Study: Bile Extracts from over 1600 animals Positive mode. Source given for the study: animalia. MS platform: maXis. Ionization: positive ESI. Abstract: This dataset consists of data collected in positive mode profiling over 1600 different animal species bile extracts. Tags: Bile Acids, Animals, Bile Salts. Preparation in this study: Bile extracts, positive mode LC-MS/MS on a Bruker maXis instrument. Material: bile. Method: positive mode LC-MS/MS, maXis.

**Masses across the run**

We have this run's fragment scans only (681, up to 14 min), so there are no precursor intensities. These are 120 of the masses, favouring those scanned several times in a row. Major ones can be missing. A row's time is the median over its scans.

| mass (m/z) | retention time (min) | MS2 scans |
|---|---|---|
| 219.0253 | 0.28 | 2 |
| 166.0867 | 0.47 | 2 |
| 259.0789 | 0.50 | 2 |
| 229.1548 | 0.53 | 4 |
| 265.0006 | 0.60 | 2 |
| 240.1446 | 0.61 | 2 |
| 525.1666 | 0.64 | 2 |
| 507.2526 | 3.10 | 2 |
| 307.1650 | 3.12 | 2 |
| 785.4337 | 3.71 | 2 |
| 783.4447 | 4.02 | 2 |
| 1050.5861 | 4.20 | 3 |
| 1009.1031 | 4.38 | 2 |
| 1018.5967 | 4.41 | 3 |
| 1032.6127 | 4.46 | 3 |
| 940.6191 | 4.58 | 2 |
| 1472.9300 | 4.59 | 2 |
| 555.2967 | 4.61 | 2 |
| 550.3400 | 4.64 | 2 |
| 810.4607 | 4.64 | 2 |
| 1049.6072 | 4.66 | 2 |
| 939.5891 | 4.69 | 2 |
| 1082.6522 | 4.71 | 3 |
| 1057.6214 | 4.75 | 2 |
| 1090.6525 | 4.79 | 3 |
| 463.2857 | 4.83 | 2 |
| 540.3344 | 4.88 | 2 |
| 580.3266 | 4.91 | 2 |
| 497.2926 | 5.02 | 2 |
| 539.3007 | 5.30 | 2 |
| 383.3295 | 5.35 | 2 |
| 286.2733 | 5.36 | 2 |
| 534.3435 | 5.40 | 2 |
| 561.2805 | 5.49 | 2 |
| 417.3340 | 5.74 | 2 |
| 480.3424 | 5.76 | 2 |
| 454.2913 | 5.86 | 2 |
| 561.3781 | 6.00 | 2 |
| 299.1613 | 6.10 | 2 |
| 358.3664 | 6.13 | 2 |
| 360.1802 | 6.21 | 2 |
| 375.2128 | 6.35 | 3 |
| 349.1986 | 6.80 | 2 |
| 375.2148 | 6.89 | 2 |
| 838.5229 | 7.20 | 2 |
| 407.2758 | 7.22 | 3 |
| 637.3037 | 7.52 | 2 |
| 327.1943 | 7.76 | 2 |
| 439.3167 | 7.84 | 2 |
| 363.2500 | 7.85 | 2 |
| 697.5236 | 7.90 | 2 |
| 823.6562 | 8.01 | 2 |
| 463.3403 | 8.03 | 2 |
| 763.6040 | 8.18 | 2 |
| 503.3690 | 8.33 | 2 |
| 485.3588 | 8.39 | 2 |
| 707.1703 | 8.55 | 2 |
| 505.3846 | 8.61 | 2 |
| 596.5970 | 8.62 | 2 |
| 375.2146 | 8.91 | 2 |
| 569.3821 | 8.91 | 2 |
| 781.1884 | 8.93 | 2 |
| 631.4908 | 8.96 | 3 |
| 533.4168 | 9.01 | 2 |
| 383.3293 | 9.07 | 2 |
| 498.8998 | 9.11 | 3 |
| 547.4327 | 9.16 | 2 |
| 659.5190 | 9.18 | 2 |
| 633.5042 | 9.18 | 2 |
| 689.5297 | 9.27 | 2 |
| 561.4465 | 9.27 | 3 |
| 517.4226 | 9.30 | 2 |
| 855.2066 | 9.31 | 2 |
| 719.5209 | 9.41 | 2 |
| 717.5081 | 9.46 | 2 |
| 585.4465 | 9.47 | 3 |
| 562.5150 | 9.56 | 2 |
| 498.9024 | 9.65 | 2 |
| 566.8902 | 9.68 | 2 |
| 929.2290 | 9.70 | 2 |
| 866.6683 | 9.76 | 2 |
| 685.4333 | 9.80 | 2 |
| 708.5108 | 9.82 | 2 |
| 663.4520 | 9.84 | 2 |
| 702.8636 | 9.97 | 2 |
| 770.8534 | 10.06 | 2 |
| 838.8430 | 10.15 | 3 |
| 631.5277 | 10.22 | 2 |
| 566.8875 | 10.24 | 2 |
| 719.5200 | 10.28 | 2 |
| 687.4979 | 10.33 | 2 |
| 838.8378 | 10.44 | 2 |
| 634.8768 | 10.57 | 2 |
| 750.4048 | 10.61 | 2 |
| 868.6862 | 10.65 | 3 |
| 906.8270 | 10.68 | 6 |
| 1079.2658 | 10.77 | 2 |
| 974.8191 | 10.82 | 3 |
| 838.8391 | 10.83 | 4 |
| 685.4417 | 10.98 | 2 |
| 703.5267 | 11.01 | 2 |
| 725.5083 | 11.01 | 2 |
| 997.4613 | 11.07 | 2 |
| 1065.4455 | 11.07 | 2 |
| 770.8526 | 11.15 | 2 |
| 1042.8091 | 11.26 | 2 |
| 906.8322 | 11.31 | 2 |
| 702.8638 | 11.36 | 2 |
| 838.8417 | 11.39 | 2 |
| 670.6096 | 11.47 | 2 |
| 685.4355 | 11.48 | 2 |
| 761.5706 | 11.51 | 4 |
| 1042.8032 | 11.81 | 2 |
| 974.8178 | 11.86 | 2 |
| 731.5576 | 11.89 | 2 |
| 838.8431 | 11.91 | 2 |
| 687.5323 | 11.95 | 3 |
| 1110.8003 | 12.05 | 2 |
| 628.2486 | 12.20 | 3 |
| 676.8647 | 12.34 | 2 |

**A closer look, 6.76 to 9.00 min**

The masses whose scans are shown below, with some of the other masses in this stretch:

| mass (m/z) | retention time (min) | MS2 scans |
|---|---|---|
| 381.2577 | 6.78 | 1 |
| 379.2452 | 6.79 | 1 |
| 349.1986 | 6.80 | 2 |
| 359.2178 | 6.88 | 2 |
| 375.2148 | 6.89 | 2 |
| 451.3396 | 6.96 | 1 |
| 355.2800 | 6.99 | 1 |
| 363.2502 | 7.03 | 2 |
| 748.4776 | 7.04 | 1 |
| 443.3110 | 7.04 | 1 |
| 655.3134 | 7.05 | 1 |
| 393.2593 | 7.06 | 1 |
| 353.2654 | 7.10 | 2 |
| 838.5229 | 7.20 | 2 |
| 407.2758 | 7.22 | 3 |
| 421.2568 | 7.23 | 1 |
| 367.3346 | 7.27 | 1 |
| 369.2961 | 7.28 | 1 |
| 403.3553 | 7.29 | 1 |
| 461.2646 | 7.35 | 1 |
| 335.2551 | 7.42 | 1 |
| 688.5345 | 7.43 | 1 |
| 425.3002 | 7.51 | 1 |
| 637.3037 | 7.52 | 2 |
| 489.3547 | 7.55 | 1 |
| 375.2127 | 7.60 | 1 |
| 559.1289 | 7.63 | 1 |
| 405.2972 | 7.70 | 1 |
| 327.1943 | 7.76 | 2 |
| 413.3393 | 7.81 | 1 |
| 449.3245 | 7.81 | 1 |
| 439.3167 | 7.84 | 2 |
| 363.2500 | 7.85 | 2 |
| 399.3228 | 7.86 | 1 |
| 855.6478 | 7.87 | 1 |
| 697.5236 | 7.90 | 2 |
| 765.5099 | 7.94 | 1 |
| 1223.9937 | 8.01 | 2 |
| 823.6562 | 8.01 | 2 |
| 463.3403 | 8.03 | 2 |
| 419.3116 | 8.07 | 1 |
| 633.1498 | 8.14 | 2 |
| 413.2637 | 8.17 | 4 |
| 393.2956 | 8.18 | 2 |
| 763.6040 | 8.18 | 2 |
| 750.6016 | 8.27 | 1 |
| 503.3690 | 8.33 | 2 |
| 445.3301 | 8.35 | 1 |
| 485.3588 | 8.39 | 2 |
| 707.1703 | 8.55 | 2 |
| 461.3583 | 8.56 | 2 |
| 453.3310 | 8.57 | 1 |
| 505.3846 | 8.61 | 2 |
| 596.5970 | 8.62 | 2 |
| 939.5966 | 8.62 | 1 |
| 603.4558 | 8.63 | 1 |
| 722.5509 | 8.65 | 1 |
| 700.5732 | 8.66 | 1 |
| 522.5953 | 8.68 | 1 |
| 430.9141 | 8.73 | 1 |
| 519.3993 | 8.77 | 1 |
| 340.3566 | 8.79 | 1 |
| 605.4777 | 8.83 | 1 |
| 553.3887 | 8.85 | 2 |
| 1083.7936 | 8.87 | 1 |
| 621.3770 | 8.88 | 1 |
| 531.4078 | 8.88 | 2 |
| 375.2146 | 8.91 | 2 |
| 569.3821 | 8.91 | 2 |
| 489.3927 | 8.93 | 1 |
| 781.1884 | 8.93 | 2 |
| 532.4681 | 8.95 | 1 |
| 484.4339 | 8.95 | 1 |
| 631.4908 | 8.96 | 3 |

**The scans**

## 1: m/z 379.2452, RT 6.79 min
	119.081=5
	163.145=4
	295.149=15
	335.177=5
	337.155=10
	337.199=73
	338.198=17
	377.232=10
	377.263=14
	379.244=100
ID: Precursor loses C3H6 to 337.199. Small ions: 119.081 C4H11N2O2+.

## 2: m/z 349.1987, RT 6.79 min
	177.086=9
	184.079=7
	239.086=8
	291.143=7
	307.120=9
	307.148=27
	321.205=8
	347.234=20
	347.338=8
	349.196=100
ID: Precursor loses CO to 321.205.

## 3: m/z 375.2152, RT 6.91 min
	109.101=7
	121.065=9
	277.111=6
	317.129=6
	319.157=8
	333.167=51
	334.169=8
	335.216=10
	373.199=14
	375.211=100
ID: Unknown.

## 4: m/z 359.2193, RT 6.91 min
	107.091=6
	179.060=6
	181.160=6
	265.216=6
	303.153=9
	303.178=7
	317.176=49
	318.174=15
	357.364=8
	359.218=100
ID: Precursor loses C3H6 to 317.176.

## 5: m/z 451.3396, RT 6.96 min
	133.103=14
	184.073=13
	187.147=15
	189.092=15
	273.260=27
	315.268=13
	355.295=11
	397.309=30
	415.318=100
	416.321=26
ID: Ion formula probably C27H47O5+. (p = 0.87). Likely class: Steroids and steroid derivatives.
Peak formulas, by exact mass: 133.103 C10H13+; 187.147 C14H19+; 189.092 C12H13O2+; 273.260 C20H33+; 315.268 C22H35O+; 397.309 C27H41O2+

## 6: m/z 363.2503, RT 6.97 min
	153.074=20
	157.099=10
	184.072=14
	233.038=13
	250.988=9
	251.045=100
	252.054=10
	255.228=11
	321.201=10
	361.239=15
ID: Ion formula probably C20H36NaO4+. A better scan would help confirm this. Some main peaks are unassigned, so the spectrum may be mixed.

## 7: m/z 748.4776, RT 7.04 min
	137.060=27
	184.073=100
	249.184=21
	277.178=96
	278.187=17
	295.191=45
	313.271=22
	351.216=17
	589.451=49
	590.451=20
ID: Ion formula probably C38H71NO11P+. (p = 0.59).
Peak formulas, by exact mass: 137.060 C8H9O2+; 184.073 C5H15NO4P+; 249.184 C16H25O2+; 278.187 C13H29NO3P+; 295.191 C17H27O4+; 351.216 C20H31O5+; 589.451 C36H61O6+; 590.451 C32H65NO6P+

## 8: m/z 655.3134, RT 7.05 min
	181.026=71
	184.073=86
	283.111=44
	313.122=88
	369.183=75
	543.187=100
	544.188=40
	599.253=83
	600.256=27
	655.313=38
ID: Precursor loses C4H8 to 599.253. Formula candidates: C40H44N2NaO5+, score 0.41.

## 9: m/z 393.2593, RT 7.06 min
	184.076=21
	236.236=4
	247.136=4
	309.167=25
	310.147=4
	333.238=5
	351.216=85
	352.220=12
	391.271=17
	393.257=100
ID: Precursor loses C3H6 to 351.216. Formula candidates: C18H37N2O7+, score 0.14.

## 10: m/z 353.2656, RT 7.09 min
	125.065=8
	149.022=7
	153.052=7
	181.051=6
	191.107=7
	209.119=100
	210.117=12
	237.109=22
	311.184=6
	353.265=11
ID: Ion formula probably C19H38NaO4+. Another ion of the same compound would help confirm this. Some main peaks are unassigned, so the spectrum may be mixed.

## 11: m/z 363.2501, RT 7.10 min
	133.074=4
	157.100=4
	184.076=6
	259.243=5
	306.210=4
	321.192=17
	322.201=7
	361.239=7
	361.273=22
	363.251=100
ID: Ion formula probably C20H36NaO4+. A better scan would help confirm this.

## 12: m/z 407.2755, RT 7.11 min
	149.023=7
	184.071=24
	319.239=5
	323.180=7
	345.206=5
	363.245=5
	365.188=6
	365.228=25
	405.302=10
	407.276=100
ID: Precursor loses C3H6 to 365.228.

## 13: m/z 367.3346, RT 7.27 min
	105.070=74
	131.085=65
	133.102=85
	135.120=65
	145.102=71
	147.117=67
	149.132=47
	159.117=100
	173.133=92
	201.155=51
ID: Formula candidates: C27H43+, score 0.64. If C27H43+: assigned ions: 173.133 C13H17+, 159.117 C12H15+, 149.132 C11H17+, 147.117 C11H15+, 145.102 C11H13+, 133.102 C10H13+, 131.085 C10H11+, 105.070 C8H9+.

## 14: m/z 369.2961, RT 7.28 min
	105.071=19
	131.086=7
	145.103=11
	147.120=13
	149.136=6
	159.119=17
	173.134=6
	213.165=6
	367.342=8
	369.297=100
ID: Small ions: 145.103 C11H13+, 131.086 C10H11+, 105.071 C8H9+.

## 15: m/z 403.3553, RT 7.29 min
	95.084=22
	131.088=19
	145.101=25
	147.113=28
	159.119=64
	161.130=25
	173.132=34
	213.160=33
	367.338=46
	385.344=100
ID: Ion formula C27H47O2+; adduct and structure open. A better scan would help confirm this.

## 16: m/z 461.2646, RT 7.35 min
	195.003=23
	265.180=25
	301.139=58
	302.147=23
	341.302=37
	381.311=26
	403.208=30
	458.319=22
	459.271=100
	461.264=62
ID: Ion formula C21H43NaO7P+; adduct and structure open. A better scan would help confirm this.

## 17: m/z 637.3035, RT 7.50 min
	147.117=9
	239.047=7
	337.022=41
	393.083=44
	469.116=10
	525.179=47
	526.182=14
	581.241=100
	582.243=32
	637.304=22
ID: Ion formula probably C33H51O8P2+. (p = 0.58).
Peak formulas, by exact mass: 147.117 C11H15+; 239.047 C11H12O4P+; 469.116 C21H27O8P2+; 525.179 C25H35O8P2+; 581.241 C29H43O8P2+; 637.304 C33H51O8P2+ (precursor)
Structure candidates for C33H50O8P2 [M+H]+, most likely first: CC(C)(C)c1ccc(OP2(=O)OCC3(CO2)COP(=O)(Oc2ccc(C(C)(C)C)cc2C(C)(C)C)OC3)c(C(C)(C)C)c1: 0.47; not listed: 0.53

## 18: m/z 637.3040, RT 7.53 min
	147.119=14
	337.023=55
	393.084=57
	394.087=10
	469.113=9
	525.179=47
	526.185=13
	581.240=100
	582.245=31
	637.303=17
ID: Ion formula probably C33H51O8P2+. (p = 0.58).
Peak formulas, by exact mass: 393.084 C15H23O8P2+; 525.179 C25H35O8P2+; 581.240 C29H43O8P2+; 637.303 C33H51O8P2+ (precursor)
Structure candidates for C33H50O8P2 [M+H]+, most likely first: CC(C)(C)c1ccc(OP2(=O)OCC3(CO2)COP(=O)(Oc2ccc(C(C)(C)C)cc2C(C)(C)C)OC3)c(C(C)(C)C)c1: 0.47; not listed: 0.53

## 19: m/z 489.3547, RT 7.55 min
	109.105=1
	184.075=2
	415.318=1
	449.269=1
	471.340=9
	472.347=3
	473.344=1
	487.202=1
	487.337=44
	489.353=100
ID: Ion formula probably C28H50NaO5+. The call may need more than this one scan.

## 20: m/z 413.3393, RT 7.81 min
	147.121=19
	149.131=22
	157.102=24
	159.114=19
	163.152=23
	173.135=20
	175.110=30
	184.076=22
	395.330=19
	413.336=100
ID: Precursor loses H2O to 395.330. Small ions: 157.102 C12H13+.

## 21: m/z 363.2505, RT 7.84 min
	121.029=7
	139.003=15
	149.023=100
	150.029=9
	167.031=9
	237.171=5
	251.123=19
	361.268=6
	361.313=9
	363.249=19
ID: C22H35O4+; most likely C22H34O4 as [M+H]+. No structure assigned. (p = 0.84). Likely class: Benzene and substituted derivatives.
Peak formulas, by exact mass: 121.029 C7H5O2+; 149.023 C8H5O3+
Structure candidates for C22H34O4 [M+H]+, most likely first: Diheptyl phthalate, CCCCCCCOC(=O)c1ccccc1C(=O)OCCCCCCC: 0.07; Diisoheptyl phthalate, CC(C)CCCCOC(=O)c1ccccc1C(=O)OCCCCC(C)C: 0.03; not listed: 0.90

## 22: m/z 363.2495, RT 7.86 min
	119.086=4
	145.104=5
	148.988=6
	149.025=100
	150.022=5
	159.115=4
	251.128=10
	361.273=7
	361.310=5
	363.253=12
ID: Ion formula C20H36NaO4+; adduct and structure open. A better scan would help confirm this. Some main peaks are unassigned, so the spectrum may be mixed.

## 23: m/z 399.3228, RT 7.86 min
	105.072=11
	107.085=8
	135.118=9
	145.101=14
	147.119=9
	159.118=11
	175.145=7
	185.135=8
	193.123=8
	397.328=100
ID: Ion formula probably C27H43O2+. A better scan would help confirm this. Some main peaks are unassigned, so the spectrum may be mixed.

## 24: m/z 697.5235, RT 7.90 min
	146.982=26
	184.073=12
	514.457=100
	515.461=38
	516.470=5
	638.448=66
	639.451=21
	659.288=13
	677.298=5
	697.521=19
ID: C37H75N2NaO6P+; most likely C37H75N2O6P as [M+Na]+. No structure assigned. (p = 0.97). Likely class: Sphingolipids.
Peak formulas, by exact mass: 146.982 C2H5NaO4P+; 697.521 C37H75N2NaO6P+ (precursor)

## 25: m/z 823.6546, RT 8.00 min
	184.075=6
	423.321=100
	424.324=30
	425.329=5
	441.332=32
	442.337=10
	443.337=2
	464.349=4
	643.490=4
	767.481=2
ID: Ion formula C54H88NaO4+; adduct and structure open. (p = 0.94). Likely class: Steroids and steroid derivatives.
Peak formulas, by exact mass: 423.321 C27H44NaO2+; 441.332 C27H46NaO3+

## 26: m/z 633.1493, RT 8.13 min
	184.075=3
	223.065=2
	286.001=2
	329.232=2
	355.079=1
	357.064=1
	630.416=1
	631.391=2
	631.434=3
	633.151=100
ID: Reads as siloxane background ion. A better scan would help confirm this. (p = 0.93)

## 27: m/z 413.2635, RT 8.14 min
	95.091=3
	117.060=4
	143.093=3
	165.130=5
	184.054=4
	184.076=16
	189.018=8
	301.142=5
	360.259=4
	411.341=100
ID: Ion formula probably C24H38NaO4+. A better scan would help confirm this. Some main peaks are unassigned, so the spectrum may be mixed.

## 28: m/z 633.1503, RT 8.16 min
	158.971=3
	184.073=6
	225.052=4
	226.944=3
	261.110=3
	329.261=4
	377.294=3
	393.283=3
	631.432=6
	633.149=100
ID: Reads as siloxane background ion. A better scan would help confirm this. (p = 0.93)

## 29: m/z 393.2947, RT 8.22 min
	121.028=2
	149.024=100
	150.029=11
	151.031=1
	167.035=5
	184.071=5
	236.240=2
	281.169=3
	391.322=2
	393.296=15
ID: C22H42NaO4+; most likely C22H42O4 as [M+Na]+. No structure assigned.

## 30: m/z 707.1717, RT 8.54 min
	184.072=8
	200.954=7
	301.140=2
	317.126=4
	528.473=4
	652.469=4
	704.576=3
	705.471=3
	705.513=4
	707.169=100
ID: Reads as siloxane background ion. A better scan would help confirm this. (p = 0.93)

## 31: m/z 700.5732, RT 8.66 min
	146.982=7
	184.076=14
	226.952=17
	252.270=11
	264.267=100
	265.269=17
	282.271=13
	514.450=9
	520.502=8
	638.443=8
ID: HexCer 18:1;O2/16:0, C40H77NO8, [M+H]+; hexosylceramide by its class-specific fragments. Double-bond positions are not determined.
Peak formulas, by exact mass: 252.270 C17H34N+; 264.267 C18H34N+; 514.450 C30H60NO5+

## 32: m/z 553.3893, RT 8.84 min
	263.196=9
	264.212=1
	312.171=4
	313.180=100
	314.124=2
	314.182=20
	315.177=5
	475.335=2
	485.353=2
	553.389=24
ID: C30H58NaO5S+; most likely C30H58O5S as [M+Na]+. No structure assigned. (p = 0.71).
Peak formulas, by exact mass: 313.180 C15H30NaO3S+; 553.389 C30H58NaO5S+ (precursor)
Structure candidates for C30H58O5S [M+Na]+, most likely first: Didodecyl 3,3'-sulphinylbispropionate, CCCCCCCCCCCCOC(=O)CC[S+]([O-])CCC(=O)OCCCCCCCCCCCC: 0.37; not listed: 0.63

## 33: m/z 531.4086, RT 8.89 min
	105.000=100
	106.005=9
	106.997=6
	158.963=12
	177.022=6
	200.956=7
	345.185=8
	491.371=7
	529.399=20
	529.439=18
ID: Elutes with scan 32, and together they fit one molecule, C30H58O5S, as [M+Na]+ there and [M+H]+ here. That would make the ion C30H59O5S+.
Peak formulas, by exact mass: 105.000 C3H5O2S+; 177.022 C6H9O4S+
Structure candidates for C30H58O5S [M+H]+, most likely first: Didodecyl 3,3'-sulphinylbispropionate, CCCCCCCCCCCCOC(=O)CC[S+]([O-])CCC(=O)OCCCCCCCCCCCC: 0.40; not listed: 0.60

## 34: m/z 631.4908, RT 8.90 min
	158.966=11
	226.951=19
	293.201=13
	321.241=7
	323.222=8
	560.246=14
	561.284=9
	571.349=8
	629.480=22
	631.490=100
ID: Ion formula C37H68NaO6+; adduct and structure open. A better scan would help confirm this.

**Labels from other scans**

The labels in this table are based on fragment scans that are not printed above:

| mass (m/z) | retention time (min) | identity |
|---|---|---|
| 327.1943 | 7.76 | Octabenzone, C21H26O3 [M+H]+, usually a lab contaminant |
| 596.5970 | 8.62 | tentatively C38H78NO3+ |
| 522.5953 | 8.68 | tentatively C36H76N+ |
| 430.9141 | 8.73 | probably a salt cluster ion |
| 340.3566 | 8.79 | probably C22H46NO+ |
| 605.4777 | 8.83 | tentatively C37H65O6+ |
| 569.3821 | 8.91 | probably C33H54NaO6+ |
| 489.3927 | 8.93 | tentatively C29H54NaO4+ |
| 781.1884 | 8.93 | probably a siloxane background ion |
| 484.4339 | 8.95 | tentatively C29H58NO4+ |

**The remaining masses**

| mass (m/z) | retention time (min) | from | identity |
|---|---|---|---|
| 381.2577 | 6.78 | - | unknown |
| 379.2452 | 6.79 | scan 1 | unknown |
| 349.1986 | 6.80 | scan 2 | unknown |
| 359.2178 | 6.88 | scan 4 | unknown |
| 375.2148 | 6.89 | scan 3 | unknown |
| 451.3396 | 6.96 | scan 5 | tentatively C27H47O5+ |
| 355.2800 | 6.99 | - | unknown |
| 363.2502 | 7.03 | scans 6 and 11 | tentatively C20H36NaO4+ (the spectrum may be mixed) |
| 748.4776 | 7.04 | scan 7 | tentatively C38H71NO11P+ |
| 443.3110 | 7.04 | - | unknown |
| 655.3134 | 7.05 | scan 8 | unknown |
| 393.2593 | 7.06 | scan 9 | unknown |
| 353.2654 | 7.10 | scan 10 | tentatively C19H38NaO4+ (the spectrum may be mixed) |
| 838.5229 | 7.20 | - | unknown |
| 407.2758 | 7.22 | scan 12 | unknown |
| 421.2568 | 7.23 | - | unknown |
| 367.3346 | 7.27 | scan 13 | unknown |
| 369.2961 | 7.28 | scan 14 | unknown |
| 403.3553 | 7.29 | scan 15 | probably C27H47O2+ |
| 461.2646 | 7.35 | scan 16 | probably C21H43NaO7P+ |
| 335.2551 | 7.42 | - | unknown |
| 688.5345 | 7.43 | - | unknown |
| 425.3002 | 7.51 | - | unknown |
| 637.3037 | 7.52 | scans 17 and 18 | tentatively C33H51O8P2+ |
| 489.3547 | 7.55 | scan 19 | tentatively C28H50NaO5+ |
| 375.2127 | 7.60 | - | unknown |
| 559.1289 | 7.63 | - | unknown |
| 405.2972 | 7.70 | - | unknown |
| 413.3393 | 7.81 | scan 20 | unknown |
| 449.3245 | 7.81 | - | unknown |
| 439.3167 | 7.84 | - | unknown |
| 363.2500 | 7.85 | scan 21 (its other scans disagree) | probably C22H34O4 [M+H]+ |
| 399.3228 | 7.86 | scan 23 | tentatively C27H43O2+ (the spectrum may be mixed) |
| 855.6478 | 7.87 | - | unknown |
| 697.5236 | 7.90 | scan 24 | probably C37H75N2O6P [M+Na]+ |
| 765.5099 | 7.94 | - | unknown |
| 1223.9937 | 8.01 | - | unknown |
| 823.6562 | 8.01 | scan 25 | C54H88NaO4+ |
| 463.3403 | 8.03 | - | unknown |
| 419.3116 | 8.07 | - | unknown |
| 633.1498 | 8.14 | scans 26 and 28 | probably a siloxane background ion |
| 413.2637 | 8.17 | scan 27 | tentatively C24H38NaO4+ (the spectrum may be mixed) |
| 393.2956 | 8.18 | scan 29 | probably C22H42O4 [M+Na]+ |
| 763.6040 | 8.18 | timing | probably [2M+Na]+ of the molecule that gives 393.2956 (C22H42O4) |
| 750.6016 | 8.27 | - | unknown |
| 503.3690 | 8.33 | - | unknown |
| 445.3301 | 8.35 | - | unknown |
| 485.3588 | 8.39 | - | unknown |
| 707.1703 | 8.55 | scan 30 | probably a siloxane background ion |
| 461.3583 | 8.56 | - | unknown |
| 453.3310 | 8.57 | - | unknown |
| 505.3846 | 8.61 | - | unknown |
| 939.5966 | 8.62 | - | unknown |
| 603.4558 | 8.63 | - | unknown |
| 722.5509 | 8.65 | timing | probably [M+Na]+ of the molecule that gives 700.5732 (HexCer 18:1;O2/16:0) |
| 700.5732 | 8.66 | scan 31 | HexCer 18:1;O2/16:0, C40H77NO8 [M+H]+ |
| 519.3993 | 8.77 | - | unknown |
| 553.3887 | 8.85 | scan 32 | probably C30H58O5S [M+Na]+ |
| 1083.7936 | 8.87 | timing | probably [2M+Na]+ of the molecule that gives 553.3887 (C30H58O5S) |
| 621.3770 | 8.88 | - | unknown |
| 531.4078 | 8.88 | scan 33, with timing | probably [M+H]+ of the molecule that gives 553.3887 (C30H58O5S) |
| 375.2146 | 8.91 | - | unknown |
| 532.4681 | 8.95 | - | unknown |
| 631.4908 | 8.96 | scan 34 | probably C37H68NaO6+ |

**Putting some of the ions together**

- At 8.18 min, 2 masses probably come from one molecule, C22H42O4: 393.2956 [M+Na]+ and 763.6040 [2M+Na]+.
- At 8.66 min, 2 masses probably come from one molecule, HexCer 18:1;O2/16:0 (C40H77NO8): 700.5732 [M+H]+ and 722.5509 [M+Na]+.
- At 8.85 min, 3 masses probably come from one molecule, C30H58O5S: 553.3887 [M+Na]+, 531.4078 [M+H]+ and 1083.7936 [2M+Na]+.